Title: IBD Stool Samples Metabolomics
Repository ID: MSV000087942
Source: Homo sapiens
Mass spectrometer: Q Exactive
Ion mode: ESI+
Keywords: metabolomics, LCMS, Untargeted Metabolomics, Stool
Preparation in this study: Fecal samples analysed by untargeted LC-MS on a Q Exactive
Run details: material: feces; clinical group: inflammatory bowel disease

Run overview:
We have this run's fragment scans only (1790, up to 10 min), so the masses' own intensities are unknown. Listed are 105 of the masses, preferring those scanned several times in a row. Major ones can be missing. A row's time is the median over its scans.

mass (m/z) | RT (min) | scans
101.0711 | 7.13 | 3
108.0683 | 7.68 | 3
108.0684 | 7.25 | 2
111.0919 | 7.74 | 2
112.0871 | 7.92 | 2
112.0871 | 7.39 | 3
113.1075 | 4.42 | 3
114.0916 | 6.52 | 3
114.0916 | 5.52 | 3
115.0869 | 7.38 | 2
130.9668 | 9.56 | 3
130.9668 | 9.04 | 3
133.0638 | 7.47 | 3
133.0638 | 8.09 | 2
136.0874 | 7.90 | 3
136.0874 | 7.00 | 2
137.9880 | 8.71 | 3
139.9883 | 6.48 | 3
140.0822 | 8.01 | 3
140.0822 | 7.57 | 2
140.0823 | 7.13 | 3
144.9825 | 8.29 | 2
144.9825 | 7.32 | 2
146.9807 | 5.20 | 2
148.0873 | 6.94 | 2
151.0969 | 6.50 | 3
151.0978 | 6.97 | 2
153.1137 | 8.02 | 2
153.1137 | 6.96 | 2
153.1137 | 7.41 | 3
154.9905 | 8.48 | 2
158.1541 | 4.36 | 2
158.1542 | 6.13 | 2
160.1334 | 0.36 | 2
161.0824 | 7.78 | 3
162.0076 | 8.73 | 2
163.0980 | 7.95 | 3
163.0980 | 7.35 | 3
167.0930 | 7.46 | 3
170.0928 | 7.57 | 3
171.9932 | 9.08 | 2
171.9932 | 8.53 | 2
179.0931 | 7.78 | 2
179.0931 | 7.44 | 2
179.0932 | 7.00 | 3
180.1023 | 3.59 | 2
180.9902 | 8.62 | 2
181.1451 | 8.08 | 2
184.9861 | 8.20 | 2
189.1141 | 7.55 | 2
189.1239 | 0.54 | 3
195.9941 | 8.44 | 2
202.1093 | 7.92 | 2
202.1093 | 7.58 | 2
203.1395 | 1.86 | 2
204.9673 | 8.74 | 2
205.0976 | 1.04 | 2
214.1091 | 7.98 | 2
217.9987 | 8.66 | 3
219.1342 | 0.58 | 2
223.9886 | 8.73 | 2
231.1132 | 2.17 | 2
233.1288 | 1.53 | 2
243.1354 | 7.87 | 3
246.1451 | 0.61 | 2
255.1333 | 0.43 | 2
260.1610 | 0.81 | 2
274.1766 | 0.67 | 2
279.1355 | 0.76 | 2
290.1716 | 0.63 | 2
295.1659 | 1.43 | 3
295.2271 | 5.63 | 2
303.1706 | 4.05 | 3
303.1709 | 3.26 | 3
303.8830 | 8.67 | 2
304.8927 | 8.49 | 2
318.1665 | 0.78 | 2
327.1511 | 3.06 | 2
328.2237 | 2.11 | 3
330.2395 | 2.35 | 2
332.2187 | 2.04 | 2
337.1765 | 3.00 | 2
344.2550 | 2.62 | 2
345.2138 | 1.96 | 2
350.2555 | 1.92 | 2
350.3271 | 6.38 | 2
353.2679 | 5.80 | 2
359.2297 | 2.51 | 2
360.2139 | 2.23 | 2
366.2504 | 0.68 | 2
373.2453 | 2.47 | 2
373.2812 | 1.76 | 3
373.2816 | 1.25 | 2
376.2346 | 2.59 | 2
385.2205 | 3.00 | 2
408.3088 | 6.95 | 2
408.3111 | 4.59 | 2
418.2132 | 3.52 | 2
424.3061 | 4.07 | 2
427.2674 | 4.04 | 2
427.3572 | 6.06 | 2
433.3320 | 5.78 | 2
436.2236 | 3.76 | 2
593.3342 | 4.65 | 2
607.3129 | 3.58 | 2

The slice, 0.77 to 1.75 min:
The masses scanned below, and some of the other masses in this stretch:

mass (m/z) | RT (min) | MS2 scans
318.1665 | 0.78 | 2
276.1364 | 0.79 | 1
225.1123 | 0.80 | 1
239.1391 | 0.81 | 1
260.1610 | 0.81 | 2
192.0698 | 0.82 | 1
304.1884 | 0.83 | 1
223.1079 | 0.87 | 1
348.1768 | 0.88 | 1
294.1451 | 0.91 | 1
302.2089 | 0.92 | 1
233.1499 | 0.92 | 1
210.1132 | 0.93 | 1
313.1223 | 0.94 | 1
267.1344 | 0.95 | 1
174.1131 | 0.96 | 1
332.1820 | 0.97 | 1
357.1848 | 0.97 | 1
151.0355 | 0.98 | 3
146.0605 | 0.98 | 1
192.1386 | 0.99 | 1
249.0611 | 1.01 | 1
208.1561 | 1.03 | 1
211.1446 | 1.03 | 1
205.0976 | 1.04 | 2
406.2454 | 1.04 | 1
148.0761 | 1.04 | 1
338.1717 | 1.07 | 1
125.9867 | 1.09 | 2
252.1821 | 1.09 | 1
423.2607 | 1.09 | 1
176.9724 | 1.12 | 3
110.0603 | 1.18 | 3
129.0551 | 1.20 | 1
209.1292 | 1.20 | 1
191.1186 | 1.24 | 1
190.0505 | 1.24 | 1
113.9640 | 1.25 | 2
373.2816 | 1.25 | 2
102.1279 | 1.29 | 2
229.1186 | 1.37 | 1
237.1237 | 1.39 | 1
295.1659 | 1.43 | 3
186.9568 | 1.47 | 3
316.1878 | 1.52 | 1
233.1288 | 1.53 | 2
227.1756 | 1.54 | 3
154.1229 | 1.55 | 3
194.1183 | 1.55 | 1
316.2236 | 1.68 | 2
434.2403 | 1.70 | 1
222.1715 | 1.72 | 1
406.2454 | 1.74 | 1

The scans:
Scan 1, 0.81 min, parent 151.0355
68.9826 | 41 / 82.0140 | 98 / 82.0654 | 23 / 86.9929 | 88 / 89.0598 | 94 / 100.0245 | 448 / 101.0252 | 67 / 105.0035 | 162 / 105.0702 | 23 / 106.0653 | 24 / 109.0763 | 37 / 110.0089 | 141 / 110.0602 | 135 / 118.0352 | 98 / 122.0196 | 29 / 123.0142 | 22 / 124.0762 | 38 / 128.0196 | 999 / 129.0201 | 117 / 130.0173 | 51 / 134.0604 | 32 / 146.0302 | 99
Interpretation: Probably not a sample metabolite as such: magnesium adduct ion, MgC5H7N2O2+.

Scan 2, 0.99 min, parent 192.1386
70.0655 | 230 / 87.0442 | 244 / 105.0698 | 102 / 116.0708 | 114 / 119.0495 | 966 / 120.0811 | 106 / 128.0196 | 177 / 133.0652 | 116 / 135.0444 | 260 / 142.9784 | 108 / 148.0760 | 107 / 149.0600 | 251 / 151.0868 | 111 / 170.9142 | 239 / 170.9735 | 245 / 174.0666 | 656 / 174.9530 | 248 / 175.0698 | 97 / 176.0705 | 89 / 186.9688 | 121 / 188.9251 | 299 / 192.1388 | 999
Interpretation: Likely formula C12H17NO ([M+H]+, ion C12H18NO+).

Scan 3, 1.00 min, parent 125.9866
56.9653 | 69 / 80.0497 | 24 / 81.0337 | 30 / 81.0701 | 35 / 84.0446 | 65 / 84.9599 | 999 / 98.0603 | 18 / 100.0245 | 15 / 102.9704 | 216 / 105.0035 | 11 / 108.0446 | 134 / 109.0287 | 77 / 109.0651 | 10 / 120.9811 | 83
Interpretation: Probably not a sample metabolite as such: calcium adduct ion, CaC3H4NO2+.

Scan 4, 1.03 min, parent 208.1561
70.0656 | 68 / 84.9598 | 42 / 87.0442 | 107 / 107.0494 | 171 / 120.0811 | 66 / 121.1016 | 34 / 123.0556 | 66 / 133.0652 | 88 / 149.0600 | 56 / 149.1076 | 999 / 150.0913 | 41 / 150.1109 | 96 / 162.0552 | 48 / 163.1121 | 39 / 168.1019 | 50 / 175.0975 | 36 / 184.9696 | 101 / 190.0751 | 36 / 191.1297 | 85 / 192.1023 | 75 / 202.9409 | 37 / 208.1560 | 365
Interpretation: Ion formula C10H18N5+; adduct and structure open. This scan alone may not settle the call.
Annotated peaks:
70.0656 C4H8N+
120.0811 C8H10N+
149.1076 C9H13N2+
191.1297 C10H15N4+
208.1560 precursor

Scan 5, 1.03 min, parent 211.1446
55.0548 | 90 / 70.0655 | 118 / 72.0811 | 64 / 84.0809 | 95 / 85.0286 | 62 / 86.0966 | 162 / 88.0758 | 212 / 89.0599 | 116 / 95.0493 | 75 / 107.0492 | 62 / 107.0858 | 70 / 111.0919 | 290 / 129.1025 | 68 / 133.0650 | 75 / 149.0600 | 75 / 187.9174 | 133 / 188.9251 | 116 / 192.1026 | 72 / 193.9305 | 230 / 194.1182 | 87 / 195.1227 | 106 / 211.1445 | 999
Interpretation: Tentative composition C11H19N2O2+.
Annotated peaks:
55.0548 C4H7+
70.0655 C4H8N+
72.0811 C4H10N+
84.0809 C5H10N+
85.0286 C4H5O2+
86.0966 C5H12N+
88.0758 C4H10NO+
95.0493 C6H7O+
107.0492 C7H7O+
107.0858 C8H11+
111.0919 C6H11N2+
129.1025 C6H13N2O+
133.0650 C9H9O+
194.1182 C11H16NO2+
211.1445 precursor

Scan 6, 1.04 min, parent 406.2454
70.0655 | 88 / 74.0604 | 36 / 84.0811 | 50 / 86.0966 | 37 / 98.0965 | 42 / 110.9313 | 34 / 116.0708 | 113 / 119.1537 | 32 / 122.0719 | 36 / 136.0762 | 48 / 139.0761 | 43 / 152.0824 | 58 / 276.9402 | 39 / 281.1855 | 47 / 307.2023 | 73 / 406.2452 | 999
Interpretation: Tentative composition C20H32N5O4+.
Annotated peaks:
70.0655 C4H8N+
74.0604 C3H8NO+
84.0811 C5H10N+
86.0966 C5H12N+
98.0965 C6H12N+
116.0708 C5H10NO2+
122.0719 C6H8N3+
136.0762 C8H10NO+
139.0761 C8H11O2+
152.0824 C7H10N3O+
281.1855 C13H23N5O2+•
307.2023 C17H27N2O3+
406.2452 precursor

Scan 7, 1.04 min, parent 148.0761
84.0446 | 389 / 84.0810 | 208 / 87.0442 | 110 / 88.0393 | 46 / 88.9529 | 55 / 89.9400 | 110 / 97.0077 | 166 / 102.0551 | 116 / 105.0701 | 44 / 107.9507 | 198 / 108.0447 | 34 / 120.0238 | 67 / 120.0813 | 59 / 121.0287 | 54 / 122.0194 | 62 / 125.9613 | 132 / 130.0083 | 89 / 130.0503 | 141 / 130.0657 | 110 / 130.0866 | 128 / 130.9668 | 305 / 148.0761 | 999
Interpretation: Likely formula C9H9NO ([M+H]+, ion C9H10NO+).

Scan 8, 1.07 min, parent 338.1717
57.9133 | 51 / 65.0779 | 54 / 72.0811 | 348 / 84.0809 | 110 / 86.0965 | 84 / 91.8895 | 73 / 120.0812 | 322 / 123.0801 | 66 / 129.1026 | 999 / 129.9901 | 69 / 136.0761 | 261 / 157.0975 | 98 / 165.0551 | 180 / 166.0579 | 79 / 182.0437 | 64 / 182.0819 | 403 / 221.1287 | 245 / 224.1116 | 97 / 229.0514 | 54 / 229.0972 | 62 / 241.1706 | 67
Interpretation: Likely formula C16H23N3O5 ([M+H]+, ion C16H24N3O5+).
Ranked candidates for C16H23N3O5 [M+H]+:
Gly-Val-Tyr, CC(C)C(NC(=O)CN)C(=O)NC(Cc1ccc(O)cc1)C(=O)O, p=19%
Val-Gly-Tyr, CC(C)C(N)C(=O)NCC(=O)NC(Cc1ccc(O)cc1)C(=O)O, p=4%
something else, p=77%
Annotated peaks:
72.0811 C4H10N+
84.0809 C5H10N+
86.0965 C5H12N+
120.0812 C8H10N+
123.0801 C8H11O+
129.1026 C6H13N2O+
136.0761 C8H10NO+
157.0975 C7H13N2O2+
165.0551 C9H9O3+
182.0819 C9H12NO3+
221.1287 C12H17N2O2+
229.0972 C13H13N2O2+

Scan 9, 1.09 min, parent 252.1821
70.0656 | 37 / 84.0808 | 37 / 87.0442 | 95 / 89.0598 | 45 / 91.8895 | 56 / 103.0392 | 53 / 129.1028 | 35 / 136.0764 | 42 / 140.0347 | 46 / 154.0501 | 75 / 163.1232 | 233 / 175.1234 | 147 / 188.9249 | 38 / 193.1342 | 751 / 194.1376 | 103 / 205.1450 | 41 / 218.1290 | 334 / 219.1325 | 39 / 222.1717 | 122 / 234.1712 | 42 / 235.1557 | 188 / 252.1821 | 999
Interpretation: [M+H]+ of C12H21N5O; best candidate, uncertain: Arglecin, CC(C)Cc1ncc(CCCNC(=N)N)[nH]c1=O.
Ranked candidates for C12H21N5O [M+H]+:
Arglecin, CC(C)Cc1ncc(CCCNC(=N)N)[nH]c1=O, p=50%
something else, p=50%
Annotated peaks:
70.0656 C4H8N+
84.0808 C5H10N+
129.1028 C6H13N2O+
136.0764 C8H10NO+
163.1232 C10H15N2+
175.1234 C11H15N2+
193.1342 C11H17N2O+
205.1450 C11H17N4+
222.1717 C11H20N5+
234.1712 C12H20N5+
235.1557 C12H19N4O+
252.1821 precursor

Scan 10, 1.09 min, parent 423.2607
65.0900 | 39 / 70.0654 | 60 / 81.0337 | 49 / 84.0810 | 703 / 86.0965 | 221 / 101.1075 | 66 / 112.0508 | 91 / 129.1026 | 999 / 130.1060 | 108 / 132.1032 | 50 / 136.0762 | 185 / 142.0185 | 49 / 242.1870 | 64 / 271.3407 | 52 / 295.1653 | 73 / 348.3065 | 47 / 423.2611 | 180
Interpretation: Tentatively Lys-Leu-Tyr, CC(C)CC(NC(=O)C(N)CCCCN)C(=O)NC(Cc1ccc(O)cc1)C(=O)O or a related isomer (C21H34N4O5, [M+H]+). Likely class: Polypeptides.
Ranked candidates for C21H34N4O5 [M+H]+:
Lys-Leu-Tyr, CC(C)CC(NC(=O)C(N)CCCCN)C(=O)NC(Cc1ccc(O)cc1)C(=O)O, p=24%
Lys-Ile-Tyr, CCC(C)C(NC(=O)C(N)CCCCN)C(=O)NC(Cc1ccc(O)cc1)C(=O)O, p=13%
Leu-Lys-Tyr, CC(C)CC(N)C(=O)NC(CCCCN)C(=O)NC(Cc1ccc(O)cc1)C(=O)O, p=11%
something else, p=52%
Annotated peaks:
70.0654 C4H8N+
81.0337 C5H5O+
84.0810 C5H10N+
86.0965 C5H12N+
101.1075 C5H13N2+
112.0508 C4H6N3O+
129.1026 C6H13N2O+
132.1032 C6H14NO2+
136.0762 C8H10NO+
242.1870 C12H24N3O2+
295.1653 C15H23N2O4+
423.2611 precursor

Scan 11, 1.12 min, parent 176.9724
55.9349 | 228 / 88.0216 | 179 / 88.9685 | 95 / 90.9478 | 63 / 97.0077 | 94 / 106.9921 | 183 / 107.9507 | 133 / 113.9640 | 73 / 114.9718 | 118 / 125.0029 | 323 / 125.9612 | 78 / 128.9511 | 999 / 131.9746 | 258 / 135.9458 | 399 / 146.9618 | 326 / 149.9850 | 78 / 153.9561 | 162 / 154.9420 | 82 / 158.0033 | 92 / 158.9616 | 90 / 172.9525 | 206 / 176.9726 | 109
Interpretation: Likely inorganic or metal-containing ion.

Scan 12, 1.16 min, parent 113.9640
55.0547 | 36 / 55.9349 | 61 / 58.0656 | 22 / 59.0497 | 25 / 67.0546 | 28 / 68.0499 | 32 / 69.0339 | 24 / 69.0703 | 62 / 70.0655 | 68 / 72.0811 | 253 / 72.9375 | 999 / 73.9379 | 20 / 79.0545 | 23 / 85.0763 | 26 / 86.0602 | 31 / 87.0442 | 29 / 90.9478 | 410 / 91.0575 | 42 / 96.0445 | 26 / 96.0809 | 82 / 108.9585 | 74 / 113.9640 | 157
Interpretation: Probably not a sample metabolite as such: iron adduct ion, FeC2H4NO+.

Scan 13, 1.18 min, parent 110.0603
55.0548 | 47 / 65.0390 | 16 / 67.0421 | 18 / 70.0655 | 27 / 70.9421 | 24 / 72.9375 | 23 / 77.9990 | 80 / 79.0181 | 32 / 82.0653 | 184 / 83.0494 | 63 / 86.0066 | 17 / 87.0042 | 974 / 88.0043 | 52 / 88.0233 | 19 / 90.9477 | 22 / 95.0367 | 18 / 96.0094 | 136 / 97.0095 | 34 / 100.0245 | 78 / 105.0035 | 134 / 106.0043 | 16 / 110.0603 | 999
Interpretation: Ion formula C6H8NO+; adduct and structure open. This scan alone may not settle the call. Some main peaks are unassigned, so the spectrum may be mixed.

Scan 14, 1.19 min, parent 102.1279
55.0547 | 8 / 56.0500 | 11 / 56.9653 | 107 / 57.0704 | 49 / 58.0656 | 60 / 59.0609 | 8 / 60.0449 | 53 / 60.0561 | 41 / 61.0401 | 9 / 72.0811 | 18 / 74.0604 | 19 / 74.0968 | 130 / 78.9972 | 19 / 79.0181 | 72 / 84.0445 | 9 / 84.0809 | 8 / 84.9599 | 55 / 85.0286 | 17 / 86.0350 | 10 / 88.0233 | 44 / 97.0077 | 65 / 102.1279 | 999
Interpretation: [M+H]+ of C6H15N; best candidate, uncertain: Triethylamine, CCN(CC)CC.

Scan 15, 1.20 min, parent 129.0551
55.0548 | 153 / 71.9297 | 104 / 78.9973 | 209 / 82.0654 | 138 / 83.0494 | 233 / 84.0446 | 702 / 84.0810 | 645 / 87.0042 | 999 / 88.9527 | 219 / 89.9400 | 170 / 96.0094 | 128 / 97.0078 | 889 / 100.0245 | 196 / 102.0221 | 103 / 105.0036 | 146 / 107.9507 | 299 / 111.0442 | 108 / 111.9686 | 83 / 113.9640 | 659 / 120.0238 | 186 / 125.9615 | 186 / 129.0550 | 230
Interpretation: Precursor loses H2O to 111.0442, CH2O2 to 83.0494, C2H2O3 to 55.0548. Low-mass fragments fit 111.0442 C6H7O2+, 84.0446 C4H6NO+, 83.0494 C5H7O+, 55.0548 C4H7+. Commonly read as 84.0446 (glutamate or glutamine fragment), though other structures fit.

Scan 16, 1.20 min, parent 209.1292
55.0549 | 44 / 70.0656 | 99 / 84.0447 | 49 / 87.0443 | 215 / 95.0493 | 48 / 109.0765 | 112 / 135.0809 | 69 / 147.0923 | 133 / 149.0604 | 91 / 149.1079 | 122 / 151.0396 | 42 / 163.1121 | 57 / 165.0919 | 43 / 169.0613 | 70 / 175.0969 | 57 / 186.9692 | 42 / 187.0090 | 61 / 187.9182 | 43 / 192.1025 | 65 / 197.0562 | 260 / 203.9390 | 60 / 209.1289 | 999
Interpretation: Tentative composition C11H17N2O2+. This scan alone may not settle the call.
Annotated peaks:
55.0549 C4H7+
70.0656 C4H8N+
84.0447 C4H6NO+
87.0443 C4H7O2+
95.0493 C6H7O+
109.0765 C6H9N2+
135.0809 C9H11O+
147.0923 C9H11N2+
149.0604 C9H9O2+
149.1079 C9H13N2+
165.0919 C10H13O2+
192.1025 C11H14NO2+
209.1289 precursor

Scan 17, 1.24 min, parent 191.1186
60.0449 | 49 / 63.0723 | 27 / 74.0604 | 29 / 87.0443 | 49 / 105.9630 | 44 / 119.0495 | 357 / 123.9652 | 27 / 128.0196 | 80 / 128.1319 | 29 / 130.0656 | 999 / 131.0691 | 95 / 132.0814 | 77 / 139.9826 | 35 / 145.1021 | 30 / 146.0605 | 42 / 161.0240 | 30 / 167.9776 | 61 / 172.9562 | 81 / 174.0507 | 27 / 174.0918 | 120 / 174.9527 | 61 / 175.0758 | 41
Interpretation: Tentative composition C11H15N2O+.
Ranked candidates for C11H14N2O [M+H]+:
Tryptophanol, NC(CO)Cc1c[nH]c2ccccc12, p=15%
something else, p=85%
Annotated peaks:
60.0449 C2H6NO+
119.0495 C8H7O+
130.0656 C9H8N+
132.0814 C9H10N+
146.0605 C9H8NO+
174.0918 C11H12NO+

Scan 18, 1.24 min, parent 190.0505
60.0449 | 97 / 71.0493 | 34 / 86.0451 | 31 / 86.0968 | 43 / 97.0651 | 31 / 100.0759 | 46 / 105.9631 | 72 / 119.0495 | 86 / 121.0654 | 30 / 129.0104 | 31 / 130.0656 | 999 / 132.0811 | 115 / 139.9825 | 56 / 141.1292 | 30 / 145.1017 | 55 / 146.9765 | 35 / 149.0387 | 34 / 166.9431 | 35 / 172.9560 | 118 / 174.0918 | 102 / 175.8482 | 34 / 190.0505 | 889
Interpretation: Tentative composition C10H8NO3+. This scan alone may not settle the call.
Annotated peaks:
119.0495 C8H7O+
190.0505 precursor

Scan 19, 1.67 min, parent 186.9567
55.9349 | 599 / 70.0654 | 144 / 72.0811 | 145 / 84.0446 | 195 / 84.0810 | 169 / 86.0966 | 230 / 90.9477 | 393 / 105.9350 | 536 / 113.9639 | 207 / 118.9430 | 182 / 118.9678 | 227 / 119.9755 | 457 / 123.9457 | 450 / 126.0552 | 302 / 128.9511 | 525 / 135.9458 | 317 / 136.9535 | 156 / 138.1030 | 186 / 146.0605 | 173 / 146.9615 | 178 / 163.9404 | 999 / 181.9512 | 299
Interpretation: Likely inorganic or metal-containing ion.

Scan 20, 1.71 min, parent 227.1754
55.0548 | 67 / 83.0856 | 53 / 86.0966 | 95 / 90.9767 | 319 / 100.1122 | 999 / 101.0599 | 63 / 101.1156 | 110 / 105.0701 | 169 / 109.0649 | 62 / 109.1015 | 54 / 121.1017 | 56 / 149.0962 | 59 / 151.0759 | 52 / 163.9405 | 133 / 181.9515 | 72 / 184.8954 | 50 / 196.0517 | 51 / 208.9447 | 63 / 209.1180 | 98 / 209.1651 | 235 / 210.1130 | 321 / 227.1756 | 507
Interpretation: Tentative composition C12H23N2O2+.
Annotated peaks:
55.0548 C4H7+
83.0856 C6H11+
86.0966 C5H12N+
100.1122 C6H14N+
101.0599 C5H9O2+
105.0701 C8H9+
109.0649 C7H9O+
109.1015 C8H13+
121.1017 C9H13+
149.0962 C10H13O+
209.1651 C12H21N2O+
227.1756 precursor

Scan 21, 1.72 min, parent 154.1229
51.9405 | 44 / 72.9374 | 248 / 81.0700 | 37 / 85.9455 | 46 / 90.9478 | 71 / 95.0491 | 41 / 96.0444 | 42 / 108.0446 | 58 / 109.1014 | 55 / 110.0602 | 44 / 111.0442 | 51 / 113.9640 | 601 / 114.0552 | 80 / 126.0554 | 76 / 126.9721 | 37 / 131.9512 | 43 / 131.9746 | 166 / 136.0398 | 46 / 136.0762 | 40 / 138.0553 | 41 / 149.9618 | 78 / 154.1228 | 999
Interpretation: Tentative composition C9H16NO+. This scan alone may not settle the call.

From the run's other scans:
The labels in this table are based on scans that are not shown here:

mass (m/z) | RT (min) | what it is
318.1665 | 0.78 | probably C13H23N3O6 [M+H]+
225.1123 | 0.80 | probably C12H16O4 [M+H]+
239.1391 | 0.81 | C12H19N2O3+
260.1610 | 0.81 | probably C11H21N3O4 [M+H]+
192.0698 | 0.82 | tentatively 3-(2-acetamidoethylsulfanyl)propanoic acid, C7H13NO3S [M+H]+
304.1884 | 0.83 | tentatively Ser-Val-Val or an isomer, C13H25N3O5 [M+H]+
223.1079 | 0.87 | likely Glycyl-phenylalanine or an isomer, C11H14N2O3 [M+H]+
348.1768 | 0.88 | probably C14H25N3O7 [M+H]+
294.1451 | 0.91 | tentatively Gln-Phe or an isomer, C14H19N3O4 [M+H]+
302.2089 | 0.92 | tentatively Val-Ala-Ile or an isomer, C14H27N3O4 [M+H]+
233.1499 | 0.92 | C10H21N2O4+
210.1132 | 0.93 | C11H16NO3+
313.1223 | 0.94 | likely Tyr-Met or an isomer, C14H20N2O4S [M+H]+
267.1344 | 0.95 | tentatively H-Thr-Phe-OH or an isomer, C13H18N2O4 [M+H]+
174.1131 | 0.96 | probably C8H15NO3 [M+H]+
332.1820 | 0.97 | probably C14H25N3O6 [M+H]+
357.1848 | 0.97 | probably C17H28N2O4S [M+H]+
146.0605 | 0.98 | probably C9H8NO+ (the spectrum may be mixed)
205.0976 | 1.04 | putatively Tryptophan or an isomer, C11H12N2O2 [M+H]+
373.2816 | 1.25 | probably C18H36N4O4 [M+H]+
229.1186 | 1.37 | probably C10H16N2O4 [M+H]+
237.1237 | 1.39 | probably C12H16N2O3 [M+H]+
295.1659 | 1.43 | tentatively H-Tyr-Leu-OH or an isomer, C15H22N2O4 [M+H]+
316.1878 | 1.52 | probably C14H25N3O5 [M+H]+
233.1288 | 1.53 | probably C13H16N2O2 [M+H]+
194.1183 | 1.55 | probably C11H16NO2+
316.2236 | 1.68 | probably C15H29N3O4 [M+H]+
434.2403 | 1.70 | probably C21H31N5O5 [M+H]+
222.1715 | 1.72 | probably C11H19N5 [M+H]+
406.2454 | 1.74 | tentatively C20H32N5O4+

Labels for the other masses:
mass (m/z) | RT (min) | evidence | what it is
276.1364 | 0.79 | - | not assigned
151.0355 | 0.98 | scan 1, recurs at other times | probably a magnesium adduct ion (perhaps background, or a peak's tail)
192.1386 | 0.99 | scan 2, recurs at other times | probably C12H17NO [M+H]+ (perhaps background, or a peak's tail)
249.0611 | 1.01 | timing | probably [M+2Na-H]+ of the molecule that gives 205.0976 (putatively Tryptophan or an isomer)
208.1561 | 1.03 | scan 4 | probably C10H18N5+
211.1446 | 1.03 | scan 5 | tentatively C11H19N2O2+
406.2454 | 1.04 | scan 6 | tentatively C20H32N5O4+
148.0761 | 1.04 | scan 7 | probably C9H9NO [M+H]+
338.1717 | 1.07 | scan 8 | probably C16H23N3O5 [M+H]+
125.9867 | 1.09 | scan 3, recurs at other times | probably a calcium adduct ion (perhaps background, or a peak's tail)
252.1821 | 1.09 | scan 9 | tentatively Arglecin, C12H21N5O [M+H]+
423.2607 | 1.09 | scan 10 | tentatively Lys-Leu-Tyr or an isomer, C21H34N4O5 [M+H]+
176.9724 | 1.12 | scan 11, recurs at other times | probably an inorganic or metal-containing ion (perhaps background, or a peak's tail)
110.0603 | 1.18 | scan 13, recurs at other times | probably C6H8NO+ (the spectrum may be mixed) (perhaps background, or a peak's tail)
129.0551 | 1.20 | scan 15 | not assigned
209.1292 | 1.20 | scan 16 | tentatively C11H17N2O2+
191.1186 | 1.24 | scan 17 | tentatively C11H15N2O+
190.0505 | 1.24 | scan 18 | tentatively C10H8NO3+
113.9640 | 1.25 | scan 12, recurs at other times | probably an iron adduct ion (perhaps background, or a peak's tail)
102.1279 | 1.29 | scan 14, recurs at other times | tentatively Triethylamine, C6H15N [M+H]+, usually a lab contaminant (perhaps background, or a peak's tail)
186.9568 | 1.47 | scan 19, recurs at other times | probably an inorganic or metal-containing ion (perhaps background, or a peak's tail)
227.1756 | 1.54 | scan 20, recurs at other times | tentatively C12H23N2O2+ (perhaps background, or a peak's tail)
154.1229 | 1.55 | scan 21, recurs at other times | tentatively C9H16NO+ (perhaps background, or a peak's tail)

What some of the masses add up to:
- At 1.04 min, 2 masses probably come from one molecule, putatively Tryptophan or an isomer (C11H12N2O2): 205.0976 [M+H]+ and 249.0611 [M+2Na-H]+.